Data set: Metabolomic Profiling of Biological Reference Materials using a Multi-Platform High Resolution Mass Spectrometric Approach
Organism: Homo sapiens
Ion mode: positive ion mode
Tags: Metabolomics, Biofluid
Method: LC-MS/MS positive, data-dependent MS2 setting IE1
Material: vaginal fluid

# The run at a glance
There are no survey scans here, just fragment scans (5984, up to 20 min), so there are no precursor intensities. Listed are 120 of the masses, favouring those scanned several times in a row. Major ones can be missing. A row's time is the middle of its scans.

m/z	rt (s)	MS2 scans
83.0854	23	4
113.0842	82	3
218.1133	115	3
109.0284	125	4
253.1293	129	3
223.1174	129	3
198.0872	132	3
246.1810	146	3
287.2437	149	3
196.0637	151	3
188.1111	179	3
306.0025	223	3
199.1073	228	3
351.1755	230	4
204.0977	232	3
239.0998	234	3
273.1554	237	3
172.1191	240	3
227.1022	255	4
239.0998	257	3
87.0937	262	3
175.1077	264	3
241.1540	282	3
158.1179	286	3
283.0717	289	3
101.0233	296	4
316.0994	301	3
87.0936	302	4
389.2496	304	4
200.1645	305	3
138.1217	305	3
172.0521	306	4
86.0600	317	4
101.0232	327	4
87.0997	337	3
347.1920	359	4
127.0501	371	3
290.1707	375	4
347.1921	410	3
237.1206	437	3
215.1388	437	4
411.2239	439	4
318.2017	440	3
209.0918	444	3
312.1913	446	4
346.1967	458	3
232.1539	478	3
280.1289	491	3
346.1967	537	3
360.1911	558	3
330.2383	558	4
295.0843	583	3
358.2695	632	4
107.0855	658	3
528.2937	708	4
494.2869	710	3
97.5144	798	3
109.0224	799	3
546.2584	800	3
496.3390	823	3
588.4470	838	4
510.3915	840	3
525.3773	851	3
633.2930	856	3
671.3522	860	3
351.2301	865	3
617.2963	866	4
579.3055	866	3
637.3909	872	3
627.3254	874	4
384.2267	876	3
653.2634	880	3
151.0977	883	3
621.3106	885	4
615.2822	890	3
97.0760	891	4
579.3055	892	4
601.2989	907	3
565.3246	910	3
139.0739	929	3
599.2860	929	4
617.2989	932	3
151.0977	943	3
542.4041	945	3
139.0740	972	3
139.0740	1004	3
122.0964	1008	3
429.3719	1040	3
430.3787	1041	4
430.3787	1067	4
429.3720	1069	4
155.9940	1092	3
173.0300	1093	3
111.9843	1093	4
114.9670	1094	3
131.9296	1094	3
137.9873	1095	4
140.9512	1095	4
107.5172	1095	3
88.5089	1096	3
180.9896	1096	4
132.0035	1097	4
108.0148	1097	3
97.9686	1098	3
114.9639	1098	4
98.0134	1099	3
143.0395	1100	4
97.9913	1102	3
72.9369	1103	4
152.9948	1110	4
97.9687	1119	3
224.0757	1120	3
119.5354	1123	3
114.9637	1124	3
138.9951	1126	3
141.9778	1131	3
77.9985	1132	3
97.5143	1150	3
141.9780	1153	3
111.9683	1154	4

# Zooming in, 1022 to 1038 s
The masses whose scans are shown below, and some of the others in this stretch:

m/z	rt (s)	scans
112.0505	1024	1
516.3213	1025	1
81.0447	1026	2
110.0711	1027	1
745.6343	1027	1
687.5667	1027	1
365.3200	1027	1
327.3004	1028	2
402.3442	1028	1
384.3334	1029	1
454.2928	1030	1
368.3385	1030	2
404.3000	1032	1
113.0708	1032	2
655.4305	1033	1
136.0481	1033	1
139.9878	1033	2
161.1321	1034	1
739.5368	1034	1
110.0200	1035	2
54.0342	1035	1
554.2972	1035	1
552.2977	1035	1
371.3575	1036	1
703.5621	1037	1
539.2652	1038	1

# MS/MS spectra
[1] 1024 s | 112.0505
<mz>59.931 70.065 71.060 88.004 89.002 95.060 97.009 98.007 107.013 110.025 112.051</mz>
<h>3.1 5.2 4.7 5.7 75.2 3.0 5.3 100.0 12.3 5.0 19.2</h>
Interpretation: Best ion formula, uncertain: C4H6N3O+. The call may need more than this one scan. Some main peaks are unassigned, so the spectrum may be mixed.

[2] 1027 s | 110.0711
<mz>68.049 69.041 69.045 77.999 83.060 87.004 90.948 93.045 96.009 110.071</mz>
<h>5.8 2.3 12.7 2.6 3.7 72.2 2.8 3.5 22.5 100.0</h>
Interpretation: Best ion formula, uncertain: C5H8N3+. This scan alone may not settle the call.

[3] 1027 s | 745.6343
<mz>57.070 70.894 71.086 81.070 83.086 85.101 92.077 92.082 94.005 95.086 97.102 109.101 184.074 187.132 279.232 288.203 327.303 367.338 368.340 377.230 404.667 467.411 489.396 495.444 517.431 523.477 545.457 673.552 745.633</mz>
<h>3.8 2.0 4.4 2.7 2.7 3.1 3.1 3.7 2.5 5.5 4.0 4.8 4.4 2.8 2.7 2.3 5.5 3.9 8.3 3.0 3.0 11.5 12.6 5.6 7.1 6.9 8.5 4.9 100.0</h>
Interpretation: Small ions: 109.101 C8H13+, 97.102 C7H13+, 95.086 C7H11+, 85.101 C6H13+, 83.086 C6H11+, 81.070 C6H9+, 71.086 C5H11+, 57.070 C4H9+.

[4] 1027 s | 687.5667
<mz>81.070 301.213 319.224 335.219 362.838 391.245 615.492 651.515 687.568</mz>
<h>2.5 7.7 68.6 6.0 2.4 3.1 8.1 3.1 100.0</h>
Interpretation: Likely formula C45H76O3 ([M+Na]+, ion C45H76NaO3+).
Fragment ions: 301.213 C18H30NaO2+; 319.224 C18H32NaO3+; 687.568 precursor

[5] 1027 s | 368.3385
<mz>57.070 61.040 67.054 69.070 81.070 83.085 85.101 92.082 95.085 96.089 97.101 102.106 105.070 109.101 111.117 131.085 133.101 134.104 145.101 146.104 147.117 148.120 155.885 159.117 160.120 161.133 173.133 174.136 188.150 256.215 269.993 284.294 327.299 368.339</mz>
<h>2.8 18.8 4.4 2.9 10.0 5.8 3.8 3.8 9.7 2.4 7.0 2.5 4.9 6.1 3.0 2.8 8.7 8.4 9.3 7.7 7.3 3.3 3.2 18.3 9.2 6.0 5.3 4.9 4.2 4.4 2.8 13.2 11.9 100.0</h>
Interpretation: Likely formula C27H46O2 ([M+H-2H2O]+, ion C27H43+). The selected precursor is its M+1 isotope peak.

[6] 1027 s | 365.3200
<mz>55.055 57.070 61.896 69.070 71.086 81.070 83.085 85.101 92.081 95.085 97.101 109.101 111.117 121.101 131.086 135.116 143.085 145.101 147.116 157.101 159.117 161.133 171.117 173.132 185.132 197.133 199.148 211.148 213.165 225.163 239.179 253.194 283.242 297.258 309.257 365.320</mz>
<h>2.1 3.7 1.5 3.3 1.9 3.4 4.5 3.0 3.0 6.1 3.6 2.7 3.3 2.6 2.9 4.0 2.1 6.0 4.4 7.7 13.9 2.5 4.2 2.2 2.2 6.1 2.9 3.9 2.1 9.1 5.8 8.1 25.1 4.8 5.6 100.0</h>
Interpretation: Likely formula C27H44O2 ([M+H-2H2O]+, ion C27H41+). Class: Steroids and steroid derivatives.
Fragment ions: 55.055 C4H7+; 57.070 C4H9+; 69.070 C5H9+; 71.086 C5H11+; 81.070 C6H9+; 83.085 C6H11+; 85.101 C6H13+; 95.085 C7H11+; 97.101 C7H13+; 109.101 C8H13+; 111.117 C8H15+; 121.101 C9H13+; 131.086 C10H11+; 135.116 C10H15+; 143.085 C11H11+; 145.101 C11H13+; 147.116 C11H15+; 157.101 C12H13+; 159.117 C12H15+; 161.133 C12H17+; 171.117 C13H15+; 173.132 C13H17+; 185.132 C14H17+; 197.133 C15H17+; 199.148 C15H19+; 211.148 C16H19+; 213.165 C16H21+; 225.163 C17H21+; 239.179 C18H23+; 253.194 C19H25+; 283.242 C21H31+ loss of C6H10; 297.258 C22H33+ loss of C5H8; 309.257 C23H33+ loss of C4H8; 365.320 precursor
Chance of each structure for C27H44O2 [M+H-2H2O]+: 0.07 CC(C)CCC1OC1(C)C1CCC2C3CC=C4CC(O)CCC4(C)C3CCC21C; 0.03 CC(C)CCCC(C)C1CCC2C3=CC=C4CC(O)(O)CCC4(C)C3CCC21C; 0.03 CC(C)CCCC(C)C1CCC2C1(C)CCC1C3(C)CCC(O)CC3=CC3OC312; 0.87 none of these

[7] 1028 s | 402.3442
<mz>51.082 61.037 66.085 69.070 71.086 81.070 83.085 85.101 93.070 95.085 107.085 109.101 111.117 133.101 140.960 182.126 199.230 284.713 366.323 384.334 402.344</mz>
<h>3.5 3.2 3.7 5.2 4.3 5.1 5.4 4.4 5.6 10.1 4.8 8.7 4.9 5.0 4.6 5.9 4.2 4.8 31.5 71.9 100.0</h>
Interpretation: The ion is C27H45O2+. The selected precursor is its M+1 isotope peak.

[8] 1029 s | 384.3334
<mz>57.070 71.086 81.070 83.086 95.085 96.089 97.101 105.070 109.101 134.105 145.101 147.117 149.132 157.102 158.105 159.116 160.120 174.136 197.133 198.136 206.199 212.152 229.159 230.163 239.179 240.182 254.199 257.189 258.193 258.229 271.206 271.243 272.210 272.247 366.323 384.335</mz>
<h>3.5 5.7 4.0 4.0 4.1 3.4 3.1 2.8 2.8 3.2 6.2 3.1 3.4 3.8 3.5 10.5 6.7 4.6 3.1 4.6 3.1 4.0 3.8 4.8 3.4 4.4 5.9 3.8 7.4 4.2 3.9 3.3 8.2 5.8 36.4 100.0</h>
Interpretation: Mass differences fit H2O to 366.323. Small ions: 159.116 C12H15+, 157.102 C12H13+, 149.132 C11H17+, 147.117 C11H15+, 145.101 C11H13+, 109.101 C8H13+, 105.070 C8H9+, 97.101 C7H13+, 95.085 C7H11+, 83.086 C6H11+, 81.070 C6H9+, 71.086 C5H11+, 57.070 C4H9+.

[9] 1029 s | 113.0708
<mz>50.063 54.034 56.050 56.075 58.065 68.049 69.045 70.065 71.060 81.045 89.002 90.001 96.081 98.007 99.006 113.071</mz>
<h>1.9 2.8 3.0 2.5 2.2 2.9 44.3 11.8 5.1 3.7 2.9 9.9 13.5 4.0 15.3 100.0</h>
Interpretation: Likely formula C5H8N2O ([M+H]+, ion C5H9N2O+).
Fragment ions: 54.034 C3H4N+ loss of C2H5NO; 56.050 C3H6N+ loss of C2H3NO; 58.065 C3H8N+ loss of C2HNO; 68.049 C4H6N+ loss of CH3NO; 69.045 C3H5N2+ loss of C2H4O; 70.065 C4H8N+ loss of HNCO; 71.060 C3H7N2+ loss of C2H2O; 81.045 C4H5N2+ loss of CH4O; 113.071 precursor
Chance of each structure for C5H8N2O [M+H]+: 0.45 OCCn1ccnc1; 0.55 none of these

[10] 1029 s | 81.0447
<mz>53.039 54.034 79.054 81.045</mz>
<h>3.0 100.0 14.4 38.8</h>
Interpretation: Likely formula C4H4N2 ([M+H]+, ion C4H5N2+). This scan alone may not settle the call.
Fragment ions: 54.034 C3H4N+ loss of HCN; 81.045 precursor
Chance of each structure for C4H4N2 [M+H]+: 0.41 Pyridazine, c1ccnnc1; 0.08 Pyrimidine, c1cncnc1; 0.06 Pyrazine, c1cnccn1; 0.45 none of these

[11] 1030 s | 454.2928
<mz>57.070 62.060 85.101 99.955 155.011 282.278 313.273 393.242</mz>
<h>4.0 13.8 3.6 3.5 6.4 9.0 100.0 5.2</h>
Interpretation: Level 3: LPE 16:0 | C21H44NO7P | [M+H]+. The spectrum gives chain length, not branching or attachment site.
Fragment ions: 57.070 C4H9+; 62.060 C2H8NO+; 155.011 C3H8O5P+; 282.278 C18H36NO+; 313.273 C19H37O3+

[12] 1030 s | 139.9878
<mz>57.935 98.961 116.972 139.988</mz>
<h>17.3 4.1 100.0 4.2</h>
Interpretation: Reads as inorganic or metal-containing ion. This scan alone may not settle the call.

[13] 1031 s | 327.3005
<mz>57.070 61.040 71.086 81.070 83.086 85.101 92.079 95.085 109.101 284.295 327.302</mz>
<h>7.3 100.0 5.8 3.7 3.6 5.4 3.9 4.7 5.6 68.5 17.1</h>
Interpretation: Likely formula C19H38N2O2 ([M+H]+, ion C19H39N2O2+).
Fragment ions: 57.070 C4H9+; 71.086 C5H11+; 85.101 C6H13+; 95.085 C7H11+; 109.101 C8H13+; 284.295 C18H38NO+ loss of HNCO; 327.302 precursor
Chance of each structure for C19H38N2O2 [M+H]+: 0.21 N-carbamoyloctadecanamide, CCCCCCCCCCCCCCCCCC(=O)NC(N)=O; 0.79 none of these

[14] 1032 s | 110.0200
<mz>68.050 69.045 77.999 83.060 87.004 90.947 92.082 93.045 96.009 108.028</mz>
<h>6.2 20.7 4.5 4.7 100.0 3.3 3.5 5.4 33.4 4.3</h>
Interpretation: Reads as inorganic or metal-containing ion. This scan alone may not settle the call.

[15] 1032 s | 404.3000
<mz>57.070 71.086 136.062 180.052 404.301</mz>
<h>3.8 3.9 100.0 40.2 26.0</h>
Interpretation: Best ion formula, uncertain: C21H42NO6+. The call may need more than this one scan.

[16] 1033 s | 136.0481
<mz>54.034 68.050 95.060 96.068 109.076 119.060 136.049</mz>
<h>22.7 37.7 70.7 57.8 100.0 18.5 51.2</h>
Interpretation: The ion is C4H7N3NaO+. Another ion of the same compound would help confirm this.

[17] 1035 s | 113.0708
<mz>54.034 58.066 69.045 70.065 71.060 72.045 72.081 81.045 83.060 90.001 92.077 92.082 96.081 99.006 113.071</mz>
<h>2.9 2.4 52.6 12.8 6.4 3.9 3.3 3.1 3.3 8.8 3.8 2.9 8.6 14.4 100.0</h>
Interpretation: Likely formula C5H8N2O ([M+H]+, ion C5H9N2O+).
Fragment ions: 54.034 C3H4N+ loss of C2H5NO; 58.066 C3H8N+ loss of C2HNO; 69.045 C3H5N2+ loss of C2H4O; 70.065 C4H8N+ loss of HNCO; 71.060 C3H7N2+ loss of C2H2O; 72.045 C3H6NO+ loss of C2H3N; 81.045 C4H5N2+ loss of CH4O; 83.060 C4H7N2+ loss of CH2O; 113.071 precursor
Chance of each structure for C5H8N2O [M+H]+: 0.45 OCCn1ccnc1; 0.55 none of these

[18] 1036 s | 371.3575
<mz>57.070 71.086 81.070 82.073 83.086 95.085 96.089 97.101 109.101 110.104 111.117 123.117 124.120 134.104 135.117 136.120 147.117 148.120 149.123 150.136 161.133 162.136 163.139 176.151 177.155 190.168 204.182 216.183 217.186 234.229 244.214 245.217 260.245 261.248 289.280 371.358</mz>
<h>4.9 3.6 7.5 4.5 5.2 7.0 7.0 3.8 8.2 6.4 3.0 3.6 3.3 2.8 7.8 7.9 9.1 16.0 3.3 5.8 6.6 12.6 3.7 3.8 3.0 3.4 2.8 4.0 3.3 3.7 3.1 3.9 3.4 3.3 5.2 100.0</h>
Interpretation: Small ions: 161.133 C12H17+, 147.117 C11H15+, 135.117 C10H15+, 123.117 C9H15+, 111.117 C8H15+, 109.101 C8H13+, 97.101 C7H13+, 95.085 C7H11+, 83.086 C6H11+, 81.070 C6H9+, 71.086 C5H11+, 57.070 C4H9+.

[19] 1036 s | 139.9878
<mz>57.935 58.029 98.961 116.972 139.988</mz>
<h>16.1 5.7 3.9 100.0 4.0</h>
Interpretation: Reads as inorganic or metal-containing ion. This scan alone may not settle the call.

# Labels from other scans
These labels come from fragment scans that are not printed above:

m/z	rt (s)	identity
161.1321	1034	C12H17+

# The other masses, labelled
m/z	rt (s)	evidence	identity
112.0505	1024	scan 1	tentatively C4H6N3O+ (the spectrum may be mixed)
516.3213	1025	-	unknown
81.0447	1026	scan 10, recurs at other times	probably C4H4N2 [M+H]+ (perhaps background, or a peak's tail)
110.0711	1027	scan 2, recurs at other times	tentatively C5H8N3+ (perhaps background, or a peak's tail)
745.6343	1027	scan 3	unknown
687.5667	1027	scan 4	probably C45H76O3 [M+Na]+
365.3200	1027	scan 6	probably C27H44O2 [M+H-2H2O]+
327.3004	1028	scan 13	probably C19H38N2O2 [M+H]+
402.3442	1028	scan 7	perhaps an isotope peak of C27H45O2+
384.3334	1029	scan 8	unknown
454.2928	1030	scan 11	LPE 16:0, C21H44NO7P [M+H]+
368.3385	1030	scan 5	perhaps an isotope peak of C27H43+
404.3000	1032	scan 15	tentatively C21H42NO6+
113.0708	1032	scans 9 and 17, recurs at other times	probably C5H8N2O [M+H]+ (perhaps background, or a peak's tail)
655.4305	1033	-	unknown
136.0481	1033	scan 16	probably C4H7N3NaO+
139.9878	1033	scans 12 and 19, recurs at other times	probably an inorganic or metal-containing ion (perhaps background, or a peak's tail)
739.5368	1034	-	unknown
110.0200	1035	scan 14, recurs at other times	probably an inorganic or metal-containing ion (perhaps background, or a peak's tail)
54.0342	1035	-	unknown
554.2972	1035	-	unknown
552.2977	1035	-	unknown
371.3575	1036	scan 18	unknown
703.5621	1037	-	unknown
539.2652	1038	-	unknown